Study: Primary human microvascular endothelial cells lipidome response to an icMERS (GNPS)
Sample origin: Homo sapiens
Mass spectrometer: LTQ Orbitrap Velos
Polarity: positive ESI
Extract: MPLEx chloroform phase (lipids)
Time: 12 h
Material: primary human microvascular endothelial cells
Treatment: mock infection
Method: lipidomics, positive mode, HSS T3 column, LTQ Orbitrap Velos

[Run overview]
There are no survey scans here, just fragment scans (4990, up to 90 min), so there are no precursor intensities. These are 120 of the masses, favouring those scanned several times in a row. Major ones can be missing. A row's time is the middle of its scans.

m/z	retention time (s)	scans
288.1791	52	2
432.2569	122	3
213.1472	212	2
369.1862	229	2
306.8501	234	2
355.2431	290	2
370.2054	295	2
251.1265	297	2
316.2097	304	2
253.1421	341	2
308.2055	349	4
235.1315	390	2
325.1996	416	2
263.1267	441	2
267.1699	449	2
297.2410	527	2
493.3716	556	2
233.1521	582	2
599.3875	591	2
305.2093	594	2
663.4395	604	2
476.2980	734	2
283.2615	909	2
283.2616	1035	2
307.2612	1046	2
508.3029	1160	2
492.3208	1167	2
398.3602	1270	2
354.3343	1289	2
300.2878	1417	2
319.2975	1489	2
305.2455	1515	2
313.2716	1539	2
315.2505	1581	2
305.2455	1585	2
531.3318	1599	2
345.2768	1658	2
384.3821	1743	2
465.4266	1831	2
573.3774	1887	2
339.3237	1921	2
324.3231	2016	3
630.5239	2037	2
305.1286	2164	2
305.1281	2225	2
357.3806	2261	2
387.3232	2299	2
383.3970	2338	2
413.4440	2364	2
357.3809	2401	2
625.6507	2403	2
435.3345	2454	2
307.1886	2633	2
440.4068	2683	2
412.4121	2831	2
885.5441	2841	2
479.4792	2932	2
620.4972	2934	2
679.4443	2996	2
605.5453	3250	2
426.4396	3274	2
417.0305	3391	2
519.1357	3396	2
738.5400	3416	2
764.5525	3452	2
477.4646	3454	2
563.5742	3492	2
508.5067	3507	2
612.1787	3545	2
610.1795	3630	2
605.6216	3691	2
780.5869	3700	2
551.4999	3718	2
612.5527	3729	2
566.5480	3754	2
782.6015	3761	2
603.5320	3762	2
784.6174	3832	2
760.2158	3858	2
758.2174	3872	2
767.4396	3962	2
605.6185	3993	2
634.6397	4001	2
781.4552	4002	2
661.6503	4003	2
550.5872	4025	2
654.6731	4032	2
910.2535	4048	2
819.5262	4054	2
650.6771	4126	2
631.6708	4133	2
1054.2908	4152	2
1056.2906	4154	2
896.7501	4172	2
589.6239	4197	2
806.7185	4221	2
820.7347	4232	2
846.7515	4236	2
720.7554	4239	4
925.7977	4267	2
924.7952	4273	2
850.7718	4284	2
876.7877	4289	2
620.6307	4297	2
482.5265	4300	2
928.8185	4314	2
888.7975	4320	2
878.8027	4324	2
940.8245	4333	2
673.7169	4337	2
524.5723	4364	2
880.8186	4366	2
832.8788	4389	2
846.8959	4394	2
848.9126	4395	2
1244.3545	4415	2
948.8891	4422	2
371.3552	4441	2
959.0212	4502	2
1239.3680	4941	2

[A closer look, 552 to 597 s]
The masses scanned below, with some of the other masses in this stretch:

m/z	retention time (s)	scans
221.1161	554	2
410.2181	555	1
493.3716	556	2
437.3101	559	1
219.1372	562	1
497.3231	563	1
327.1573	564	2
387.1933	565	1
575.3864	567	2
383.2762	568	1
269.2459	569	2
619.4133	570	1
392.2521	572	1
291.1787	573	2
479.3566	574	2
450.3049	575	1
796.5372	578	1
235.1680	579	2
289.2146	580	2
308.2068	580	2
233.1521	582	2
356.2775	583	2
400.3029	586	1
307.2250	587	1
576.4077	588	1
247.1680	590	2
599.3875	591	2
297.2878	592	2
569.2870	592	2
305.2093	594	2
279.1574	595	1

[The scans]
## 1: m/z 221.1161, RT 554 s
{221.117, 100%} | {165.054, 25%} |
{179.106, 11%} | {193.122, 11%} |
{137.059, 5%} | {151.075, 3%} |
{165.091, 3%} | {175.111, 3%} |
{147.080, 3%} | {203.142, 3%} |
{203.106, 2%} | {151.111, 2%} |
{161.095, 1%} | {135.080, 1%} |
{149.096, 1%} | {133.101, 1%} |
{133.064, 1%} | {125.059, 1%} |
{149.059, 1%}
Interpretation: The ion is C13H17O3+.
Peak assignments:
- 221.117 = precursor
- 203.106 = C13H15O2+ (H2O lost)
- 193.122 = C12H17O2+ (CO lost)
- 179.106 = C11H15O2+ (C2H2O lost)
- 175.111 = C12H15O+ (CH2O2 lost)
- 165.091 = C10H13O2+ (C3H4O lost)
- 165.054 = C9H9O3+ (C4H8 lost)
- 161.095 = C11H13O+ (C2H4O2 lost)
- 151.111 = C10H15O+ (C3H2O2 lost)
- 151.075 = C9H11O2+ (C4H6O lost)
- 147.080 = C10H11O+ (C3H6O2 lost)
- 137.059 = C8H9O2+ (C5H8O lost)
- 135.080 = C9H11O+ (C4H6O2 lost)

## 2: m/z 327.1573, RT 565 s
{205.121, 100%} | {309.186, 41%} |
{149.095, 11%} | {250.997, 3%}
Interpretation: The ion is C20H23O4+.
Chance of each structure for C20H22O4 [M+H]+:
- COc1cc2c(cc1O)C(c1ccc3c(c1)OCO3)C(C)C(C)C2 0.12
- something else 0.88
Peak assignments:
- 205.121 = C13H17O2+ (C7H6O2 lost)
- 149.095 = C10H13O+ (C10H10O3 lost)

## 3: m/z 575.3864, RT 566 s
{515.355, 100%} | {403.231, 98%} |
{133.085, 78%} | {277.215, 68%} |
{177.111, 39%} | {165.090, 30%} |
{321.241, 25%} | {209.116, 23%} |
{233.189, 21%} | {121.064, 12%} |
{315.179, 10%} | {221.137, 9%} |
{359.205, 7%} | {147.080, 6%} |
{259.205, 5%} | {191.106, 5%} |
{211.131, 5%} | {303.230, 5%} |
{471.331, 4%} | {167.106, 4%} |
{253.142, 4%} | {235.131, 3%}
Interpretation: Small ions: 133.085 C6H13O3+, 121.064 C8H9O+. Commonly read as 133.085 (polyethylene glycol unit), though other structures fit.

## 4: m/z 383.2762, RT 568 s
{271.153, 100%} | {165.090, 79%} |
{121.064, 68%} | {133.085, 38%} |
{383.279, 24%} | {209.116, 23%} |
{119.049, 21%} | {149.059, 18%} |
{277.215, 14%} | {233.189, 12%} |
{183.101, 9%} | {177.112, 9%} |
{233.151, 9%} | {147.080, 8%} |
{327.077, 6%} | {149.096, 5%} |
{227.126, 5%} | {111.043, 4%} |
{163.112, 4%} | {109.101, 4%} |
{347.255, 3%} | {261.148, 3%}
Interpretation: Likely Triton X-45(n=4), CC(C)(C)CC(C)(C)c1ccc(OCCOCCOCCOCCO)cc1 (C22H38O5, [M+H]+). Class: Benzene and substituted derivatives.
Chance of each structure for C22H38O5 [M+H]+:
- Triton X-45(n=4), CC(C)(C)CC(C)(C)c1ccc(OCCOCCOCCOCCO)cc1 0.75
- something else 0.25
Peak assignments:
- 383.279 = precursor
- 277.215 = C18H29O2+ (C4H10O3 lost)
- 271.153 = C14H23O5+ (C8H16 lost)
- 233.189 = C16H25O+ (C6H14O4 lost)
- 227.126 = C12H19O4+ (C10H20O lost)
- 209.116 = C12H17O3+ (C10H22O2 lost)
- 183.101 = C10H15O3+
- 165.090 = C10H13O2+
- 149.096 = C10H13O+
- 149.059 = C9H9O2+
- 147.080 = C10H11O+
- 121.064 = C8H9O+
- 119.049 = C8H7O+
- 111.043 = C6H7O2+

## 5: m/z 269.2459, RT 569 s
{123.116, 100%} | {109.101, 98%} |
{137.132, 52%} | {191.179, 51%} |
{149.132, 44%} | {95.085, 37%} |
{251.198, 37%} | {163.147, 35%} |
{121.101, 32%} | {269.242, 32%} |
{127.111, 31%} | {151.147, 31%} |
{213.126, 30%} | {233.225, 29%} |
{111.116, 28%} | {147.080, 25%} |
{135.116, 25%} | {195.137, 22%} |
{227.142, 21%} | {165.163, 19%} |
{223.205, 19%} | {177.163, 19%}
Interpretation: Ion C17H33O2+, likely [M+H]+ of C17H32O2; structure open.
Peak assignments:
- 233.225 = C17H29+ (2 H2O lost)
- 223.205 = C15H27O+ (C2H6O lost)
- 191.179 = C14H23+
- 165.163 = C12H21+ (C5H12O2 lost)
- 151.147 = C11H19+ (C6H14O2 lost)
- 137.132 = C10H17+ (C7H16O2 lost)
- 135.116 = C10H15+
- 127.111 = C8H15O+ (C9H18O lost)
- 123.116 = C9H15+ (C8H18O2 lost)
- 121.101 = C9H13+
- 111.116 = C8H15+ (C9H18O2 lost)
- 109.101 = C8H13+ (C9H20O2 lost)
- 95.085 = C7H11+ (C10H22O2 lost)

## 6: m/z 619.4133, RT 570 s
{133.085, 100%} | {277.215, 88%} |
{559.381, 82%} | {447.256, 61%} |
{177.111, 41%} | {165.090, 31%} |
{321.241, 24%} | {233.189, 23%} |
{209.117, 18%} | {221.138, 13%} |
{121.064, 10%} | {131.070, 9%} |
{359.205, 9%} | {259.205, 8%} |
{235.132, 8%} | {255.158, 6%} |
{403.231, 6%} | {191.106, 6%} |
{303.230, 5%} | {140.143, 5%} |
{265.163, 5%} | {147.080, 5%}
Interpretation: Small ions: 140.143 C9H18N+, 133.085 C6H13O3+, 131.070 C6H11O3+, 121.064 C8H9O+. Commonly read as 133.085 (polyethylene glycol unit), though other structures fit. Ranked ion formulas (unconfirmed): C31H59N2O10+ 0.41.

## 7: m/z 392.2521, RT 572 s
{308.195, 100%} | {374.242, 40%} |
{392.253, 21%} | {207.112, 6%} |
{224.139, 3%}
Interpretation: The ion is C21H34N3O4+.
Peak assignments:
- 392.253 = precursor
- 374.242 = C21H32N3O3+ (H2O lost)
- 308.195 = C16H26N3O3+ (C5H8O lost)
- 207.112 = C11H15N2O2+ (C10H19NO2 lost)

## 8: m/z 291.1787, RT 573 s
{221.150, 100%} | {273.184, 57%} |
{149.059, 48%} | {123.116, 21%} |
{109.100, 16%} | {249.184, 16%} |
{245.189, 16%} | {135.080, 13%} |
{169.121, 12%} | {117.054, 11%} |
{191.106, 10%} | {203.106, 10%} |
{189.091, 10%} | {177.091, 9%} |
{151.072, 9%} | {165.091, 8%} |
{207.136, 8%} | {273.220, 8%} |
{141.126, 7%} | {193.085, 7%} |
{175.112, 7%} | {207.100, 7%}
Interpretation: Small ions: 169.121 C10H17O2+, 135.080 C9H11O+, 123.116 C9H15+, 117.054 C5H9O3+, 109.100 C8H13+.

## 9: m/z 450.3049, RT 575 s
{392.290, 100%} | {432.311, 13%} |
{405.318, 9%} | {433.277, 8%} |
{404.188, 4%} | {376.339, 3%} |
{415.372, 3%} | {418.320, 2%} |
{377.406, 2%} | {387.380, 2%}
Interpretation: No confident match or formula.

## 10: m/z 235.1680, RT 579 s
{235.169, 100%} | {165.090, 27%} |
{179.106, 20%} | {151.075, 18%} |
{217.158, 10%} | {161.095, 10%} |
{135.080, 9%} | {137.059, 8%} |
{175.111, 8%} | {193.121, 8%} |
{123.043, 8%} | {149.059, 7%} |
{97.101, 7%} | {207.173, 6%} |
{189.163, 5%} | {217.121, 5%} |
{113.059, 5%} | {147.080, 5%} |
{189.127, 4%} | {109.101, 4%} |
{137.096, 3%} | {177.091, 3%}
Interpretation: Ion C15H23O2+, likely [M+H]+ of C15H22O2; structure open.
Peak assignments:
- 235.169 = precursor
- 217.158 = C15H21O+ (H2O lost)
- 207.173 = C14H23O+ (CO lost)
- 193.121 = C12H17O2+ (C3H6 lost)
- 189.163 = C14H21+ (CH2O2 lost)
- 189.127 = C13H17O+ (C2H6O lost)
- 179.106 = C11H15O2+ (C4H8 lost)
- 177.091 = C11H13O2+ (C4H10 lost)
- 175.111 = C12H15O+ (C3H8O lost)
- 165.090 = C10H13O2+ (C5H10 lost)
- 161.095 = C11H13O+ (C4H10O lost)
- 151.075 = C9H11O2+ (C6H12 lost)
- 149.059 = C9H9O2+ (C6H14 lost)
- 147.080 = C10H11O+ (C5H12O lost)
- 137.096 = C9H13O+ (C6H10O lost)
- 137.059 = C8H9O2+ (C7H14 lost)
- 135.080 = C9H11O+ (C6H12O lost)
- 123.043 = C7H7O2+ (C8H16 lost)
- 113.059 = C6H9O2+ (C9H14 lost)
- 109.101 = C8H13+ (C7H10O2 lost)
- 97.101 = C7H13+ (C8H10O2 lost)

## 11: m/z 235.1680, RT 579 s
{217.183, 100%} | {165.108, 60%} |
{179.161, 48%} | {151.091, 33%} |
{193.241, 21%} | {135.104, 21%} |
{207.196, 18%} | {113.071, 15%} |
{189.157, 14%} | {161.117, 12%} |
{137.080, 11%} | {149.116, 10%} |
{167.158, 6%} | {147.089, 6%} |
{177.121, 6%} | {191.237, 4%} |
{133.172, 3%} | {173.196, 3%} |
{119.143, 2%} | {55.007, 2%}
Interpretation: The ion is C15H23O2+. A better scan would help confirm this. Some main peaks are unassigned, so the spectrum may be mixed.

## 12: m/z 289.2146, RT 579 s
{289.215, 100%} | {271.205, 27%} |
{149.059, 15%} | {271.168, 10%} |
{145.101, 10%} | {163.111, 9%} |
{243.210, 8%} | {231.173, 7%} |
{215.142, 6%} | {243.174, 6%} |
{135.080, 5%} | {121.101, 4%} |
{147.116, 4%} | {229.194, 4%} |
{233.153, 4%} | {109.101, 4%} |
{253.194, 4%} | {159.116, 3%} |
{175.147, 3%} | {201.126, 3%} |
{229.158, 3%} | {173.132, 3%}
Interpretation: The ion is C19H29O2+.
Peak assignments:
- 289.215 = precursor
- 271.205 = C19H27O+ (H2O lost)
- 253.194 = C19H25+ (2 H2O lost)
- 243.210 = C18H27+ (CH2O2 lost)
- 243.174 = C17H23O+ (C2H6O lost)
- 233.153 = C15H21O2+ (C4H8 lost)
- 231.173 = C16H23O+ (C3H6O lost)
- 229.194 = C17H25+ (C2H4O2 lost)
- 229.158 = C16H21O+ (C3H8O lost)
- 215.142 = C15H19O+ (C4H10O lost)
- 201.126 = C14H17O+ (C5H12O lost)
- 175.147 = C13H19+ (C6H10O2 lost)
- 173.132 = C13H17+ (C6H12O2 lost)
- 163.111 = C11H15O+ (C8H14O lost)
- 159.116 = C12H15+ (C7H14O2 lost)
- 149.059 = C9H9O2+ (C10H20 lost)
- 147.116 = C11H15+ (C8H14O2 lost)
- 145.101 = C11H13+ (C8H16O2 lost)
- 135.080 = C9H11O+ (C10H18O lost)
- 121.101 = C9H13+ (C10H16O2 lost)
- 109.101 = C8H13+ (C11H16O2 lost)

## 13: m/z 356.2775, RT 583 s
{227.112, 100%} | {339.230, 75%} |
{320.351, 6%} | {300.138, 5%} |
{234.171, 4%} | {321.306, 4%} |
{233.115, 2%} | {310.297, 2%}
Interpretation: The ion is C20H38NO4+. A better scan would help confirm this. Some main peaks are unassigned, so the spectrum may be mixed.

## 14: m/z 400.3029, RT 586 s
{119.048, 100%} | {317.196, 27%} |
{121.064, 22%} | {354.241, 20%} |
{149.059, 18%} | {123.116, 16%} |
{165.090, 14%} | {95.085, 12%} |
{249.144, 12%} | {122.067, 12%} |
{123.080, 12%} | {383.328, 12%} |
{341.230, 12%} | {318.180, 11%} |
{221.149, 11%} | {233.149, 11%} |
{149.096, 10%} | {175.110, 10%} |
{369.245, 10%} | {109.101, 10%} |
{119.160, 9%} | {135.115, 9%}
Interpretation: Tentatively Triton X-45(n=4), CC(C)(C)CC(C)(C)c1ccc(OCCOCCOCCOCCO)cc1 (C22H38O5, [M+NH4]+). Class: Benzene and substituted derivatives. A better scan would help confirm this.
Chance of each structure for C22H38O5 [M+NH4]+:
- Triton X-45(n=4), CC(C)(C)CC(C)(C)c1ccc(OCCOCCOCCOCCO)cc1 0.59
- CCCCCC(C)(C)c1ccc(OCCOCCOCCOCCO)cc1 0.03
- something else 0.38
Peak assignments:
- 341.230 = C19H33O5+ (C3H9N lost)
- 175.110 = C12H15O+
- 165.090 = C10H13O2+
- 149.096 = C10H13O+
- 149.059 = C9H9O2+
- 135.115 = C10H15+
- 123.116 = C9H15+
- 123.080 = C8H11O+
- 121.064 = C8H9O+
- 119.048 = C8H7O+
- 109.101 = C8H13+
- 95.085 = C7H11+

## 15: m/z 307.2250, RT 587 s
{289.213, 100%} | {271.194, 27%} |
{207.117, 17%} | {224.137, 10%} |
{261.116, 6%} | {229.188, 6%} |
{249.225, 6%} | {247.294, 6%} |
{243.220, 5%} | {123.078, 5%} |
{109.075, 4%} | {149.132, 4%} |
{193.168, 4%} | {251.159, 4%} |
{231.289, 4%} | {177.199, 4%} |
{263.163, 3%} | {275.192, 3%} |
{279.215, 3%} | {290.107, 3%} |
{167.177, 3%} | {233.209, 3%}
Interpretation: The ion is C19H31O3+.

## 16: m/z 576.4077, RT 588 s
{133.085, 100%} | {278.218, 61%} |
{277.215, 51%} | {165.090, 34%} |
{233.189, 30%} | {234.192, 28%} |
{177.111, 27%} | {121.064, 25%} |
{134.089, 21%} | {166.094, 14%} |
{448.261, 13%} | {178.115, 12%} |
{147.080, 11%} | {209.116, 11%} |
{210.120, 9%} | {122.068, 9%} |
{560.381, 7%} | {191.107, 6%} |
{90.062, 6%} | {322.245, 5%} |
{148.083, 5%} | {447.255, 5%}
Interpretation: Tentatively Anapoe-X-114, CC(C)(C)CC(C)(C)c1ccc(OCCOCCOCCOCCOCCOCCOCCOCCO)cc1 or a related isomer (C30H54O9, [M+NH4]+).
Chance of each structure for C30H54O9 [M+NH4]+:
- Anapoe-X-114, CC(C)(C)CC(C)(C)c1ccc(OCCOCCOCCOCCOCCOCCOCCOCCO)cc1 0.29
- CCCCCCCCc1ccc(OCCOCCOCCOCCOCCOCCOCCOCCO)cc1 0.08
- something else 0.63
Peak assignments:
- 447.255 = C22H39O9+ (C8H19N lost)
- 277.215 = C18H29O2+
- 233.189 = C16H25O+
- 209.116 = C12H17O3+
- 191.107 = C12H15O2+
- 177.111 = C8H17O4+
- 165.090 = C10H13O2+
- 147.080 = C10H11O+
- 133.085 = C6H13O3+
- 121.064 = C8H9O+

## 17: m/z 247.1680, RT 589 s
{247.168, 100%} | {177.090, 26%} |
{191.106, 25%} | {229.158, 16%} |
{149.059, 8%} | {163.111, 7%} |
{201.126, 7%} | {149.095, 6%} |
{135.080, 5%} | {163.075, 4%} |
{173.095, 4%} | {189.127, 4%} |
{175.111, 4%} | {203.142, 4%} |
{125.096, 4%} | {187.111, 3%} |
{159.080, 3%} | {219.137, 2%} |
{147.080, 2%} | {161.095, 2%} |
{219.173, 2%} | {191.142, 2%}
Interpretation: The ion is C16H23O2+.
Peak assignments:
- 247.168 = precursor
- 229.158 = C16H21O+ (H2O lost)
- 219.173 = C15H23O+ (CO lost)
- 219.137 = C14H19O2+ (C2H4 lost)
- 203.142 = C14H19O+ (C2H4O lost)
- 201.126 = C14H17O+ (C2H6O lost)
- 191.142 = C13H19O+ (C3H4O lost)
- 191.106 = C12H15O2+ (C4H8 lost)
- 189.127 = C13H17O+ (C3H6O lost)
- 187.111 = C13H15O+ (C3H8O lost)
- 177.090 = C11H13O2+ (C5H10 lost)
- 175.111 = C12H15O+ (C4H8O lost)
- 173.095 = C12H13O+ (C4H10O lost)
- 163.111 = C11H15O+ (C5H8O lost)
- 163.075 = C10H11O2+ (C6H12 lost)
- 161.095 = C11H13O+ (C5H10O lost)
- 159.080 = C11H11O+ (C5H12O lost)
- 149.095 = C10H13O+ (C6H10O lost)
- 149.059 = C9H9O2+ (C7H14 lost)
- 147.080 = C10H11O+ (C6H12O lost)
- 135.080 = C9H11O+ (C7H12O lost)
- 125.096 = C8H13O+ (C8H10O lost)

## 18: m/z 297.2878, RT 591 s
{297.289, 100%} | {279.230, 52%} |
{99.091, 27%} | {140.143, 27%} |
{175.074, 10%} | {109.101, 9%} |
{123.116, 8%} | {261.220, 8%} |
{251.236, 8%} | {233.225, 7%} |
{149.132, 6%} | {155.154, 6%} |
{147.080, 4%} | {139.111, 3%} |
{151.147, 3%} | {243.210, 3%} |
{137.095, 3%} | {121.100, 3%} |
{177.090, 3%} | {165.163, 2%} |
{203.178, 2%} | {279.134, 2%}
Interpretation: Small ions: 155.154 C9H19N2+, 151.147 C11H19+, 140.143 C9H18N+, 139.111 C9H15O+, 123.116 C9H15+, 109.101 C8H13+, 99.091 C5H11N2+.

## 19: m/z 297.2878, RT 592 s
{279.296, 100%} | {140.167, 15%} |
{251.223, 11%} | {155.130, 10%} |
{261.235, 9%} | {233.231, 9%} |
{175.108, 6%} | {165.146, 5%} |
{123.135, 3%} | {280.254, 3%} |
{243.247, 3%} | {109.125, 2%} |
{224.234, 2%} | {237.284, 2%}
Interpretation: Best ion formula, uncertain: C18H37N2O+. A better scan would help confirm this. Some main peaks are unassigned, so the spectrum may be mixed.

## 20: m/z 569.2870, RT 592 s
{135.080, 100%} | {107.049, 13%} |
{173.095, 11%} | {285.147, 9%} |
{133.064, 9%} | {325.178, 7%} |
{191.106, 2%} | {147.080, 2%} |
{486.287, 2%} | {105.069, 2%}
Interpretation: Tentatively CC(C)(c1ccc(O)cc1)c1ccc(OCC(O)COc2ccc(C(C)(C)c3ccc(OCC4CO4)cc3)cc2)cc1 or a related isomer (C36H40O6, [M+H]+). Class: Benzene and substituted derivatives.
Peak assignments:
- 325.178 = C21H25O3+
- 285.147 = C18H21O3+
- 173.095 = C12H13O+
- 135.080 = C9H11O+
- 133.064 = C9H9O+
- 107.049 = C7H7O+

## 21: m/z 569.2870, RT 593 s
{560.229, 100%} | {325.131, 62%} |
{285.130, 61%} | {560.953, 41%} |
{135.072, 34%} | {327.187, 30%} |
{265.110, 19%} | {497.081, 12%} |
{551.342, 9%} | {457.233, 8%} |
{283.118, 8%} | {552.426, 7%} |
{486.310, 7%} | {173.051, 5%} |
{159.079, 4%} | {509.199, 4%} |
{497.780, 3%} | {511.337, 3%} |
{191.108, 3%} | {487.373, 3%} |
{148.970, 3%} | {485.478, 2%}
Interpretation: Best ion formula, uncertain: C36H41O6+. A better scan would help confirm this. Some main peaks are unassigned, so the spectrum may be mixed.

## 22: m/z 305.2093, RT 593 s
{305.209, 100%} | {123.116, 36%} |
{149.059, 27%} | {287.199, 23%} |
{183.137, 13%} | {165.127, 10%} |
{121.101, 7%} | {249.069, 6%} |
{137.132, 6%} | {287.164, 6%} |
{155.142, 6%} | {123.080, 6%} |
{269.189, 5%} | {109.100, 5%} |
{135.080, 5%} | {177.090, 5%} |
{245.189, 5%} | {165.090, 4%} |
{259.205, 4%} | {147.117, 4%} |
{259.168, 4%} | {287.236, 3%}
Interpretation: The ion is C19H29O3+.
Peak assignments:
- 305.209 = precursor
- 287.199 = C19H27O2+ (H2O lost)
- 269.189 = C19H25O+ (2 H2O lost)
- 259.205 = C18H27O+ (CH2O2 lost)
- 259.168 = C17H23O2+ (C2H6O lost)
- 245.189 = C17H25O+ (C2H4O2 lost)
- 183.137 = C11H19O2+ (C8H10O lost)
- 177.090 = C11H13O2+ (C8H16O lost)
- 165.127 = C11H17O+ (C8H12O2 lost)
- 165.090 = C10H13O2+ (C9H16O lost)
- 155.142 = C10H19O+ (C9H10O2 lost)
- 149.059 = C9H9O2+ (C10H20O lost)
- 147.117 = C11H15+ (C8H14O3 lost)
- 137.132 = C10H17+ (C9H12O3 lost)
- 135.080 = C9H11O+ (C10H18O2 lost)
- 123.116 = C9H15+ (C10H14O3 lost)
- 123.080 = C8H11O+ (C11H18O2 lost)
- 121.101 = C9H13+ (C10H16O3 lost)
- 109.100 = C8H13+ (C11H16O3 lost)

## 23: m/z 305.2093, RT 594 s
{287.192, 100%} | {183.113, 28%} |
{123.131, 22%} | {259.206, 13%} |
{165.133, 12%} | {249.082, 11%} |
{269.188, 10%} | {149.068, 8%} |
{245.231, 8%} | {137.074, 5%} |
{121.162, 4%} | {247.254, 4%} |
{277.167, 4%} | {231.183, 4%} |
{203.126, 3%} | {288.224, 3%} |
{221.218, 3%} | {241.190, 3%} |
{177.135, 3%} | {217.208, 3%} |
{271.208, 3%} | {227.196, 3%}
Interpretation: The ion is C19H29O3+. Some main peaks are unassigned, so the spectrum may be mixed.

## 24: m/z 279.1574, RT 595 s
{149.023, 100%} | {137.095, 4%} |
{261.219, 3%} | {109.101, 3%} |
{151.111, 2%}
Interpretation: Ion C16H23O4+, likely [M+H]+ of C16H22O4; structure open.
Peak assignments:
- 149.023 = C8H5O3+ (C8H18O lost)

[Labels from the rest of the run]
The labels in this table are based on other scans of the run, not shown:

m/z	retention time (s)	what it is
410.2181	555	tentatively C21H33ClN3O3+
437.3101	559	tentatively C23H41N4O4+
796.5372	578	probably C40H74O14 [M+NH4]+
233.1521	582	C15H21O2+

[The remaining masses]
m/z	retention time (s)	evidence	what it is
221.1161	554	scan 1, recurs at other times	C13H17O3+ (perhaps background, or a peak's tail)
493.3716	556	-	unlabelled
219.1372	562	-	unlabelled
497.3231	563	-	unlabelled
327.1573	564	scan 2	C20H23O4+
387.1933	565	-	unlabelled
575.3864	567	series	likely a PEG-type polymer or detergent, in a series with steps of C2H4O
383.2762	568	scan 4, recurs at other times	likely Triton X-45(n=4), C22H38O5 [M+H]+, usually a lab contaminant (perhaps background, or a peak's tail)
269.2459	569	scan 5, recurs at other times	probably C17H32O2 [M+H]+ (perhaps background, or a peak's tail)
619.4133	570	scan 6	unlabelled
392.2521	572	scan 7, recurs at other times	C21H34N3O4+ (perhaps background, or a peak's tail)
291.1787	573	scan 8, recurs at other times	unlabelled (perhaps background, or a peak's tail)
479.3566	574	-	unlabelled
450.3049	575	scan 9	unlabelled
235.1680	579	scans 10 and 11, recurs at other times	probably C15H22O2 [M+H]+ (perhaps background, or a peak's tail)
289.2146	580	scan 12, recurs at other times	C19H29O2+ (perhaps background, or a peak's tail)
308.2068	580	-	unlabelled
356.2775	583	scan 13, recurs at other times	probably C20H38NO4+ (the spectrum may be mixed) (perhaps background, or a peak's tail)
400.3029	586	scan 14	tentatively Triton X-45(n=4), C22H38O5 [M+NH4]+, usually a lab contaminant
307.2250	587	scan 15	probably C19H31O3+
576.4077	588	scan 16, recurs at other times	tentatively Anapoe-X-114 or an isomer, C30H54O9 [M+NH4]+, usually a lab contaminant (perhaps background, or a peak's tail)
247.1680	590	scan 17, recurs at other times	C16H23O2+ (perhaps background, or a peak's tail)
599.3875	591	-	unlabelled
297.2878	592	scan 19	tentatively C18H37N2O+ (the spectrum may be mixed)
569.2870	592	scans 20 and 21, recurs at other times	tentatively CC(C)(c1ccc(O)cc1)c1ccc(OCC(O)COc2ccc(C(C)(C)c3ccc(OCC4CO4)cc3)cc2)cc1 or an isomer, C36H40O6 [M+H]+, usually a lab contaminant (perhaps background, or a peak's tail)
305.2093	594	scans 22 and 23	C19H29O3+
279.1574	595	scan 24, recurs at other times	probably C16H22O4 [M+H]+ (perhaps background, or a peak's tail)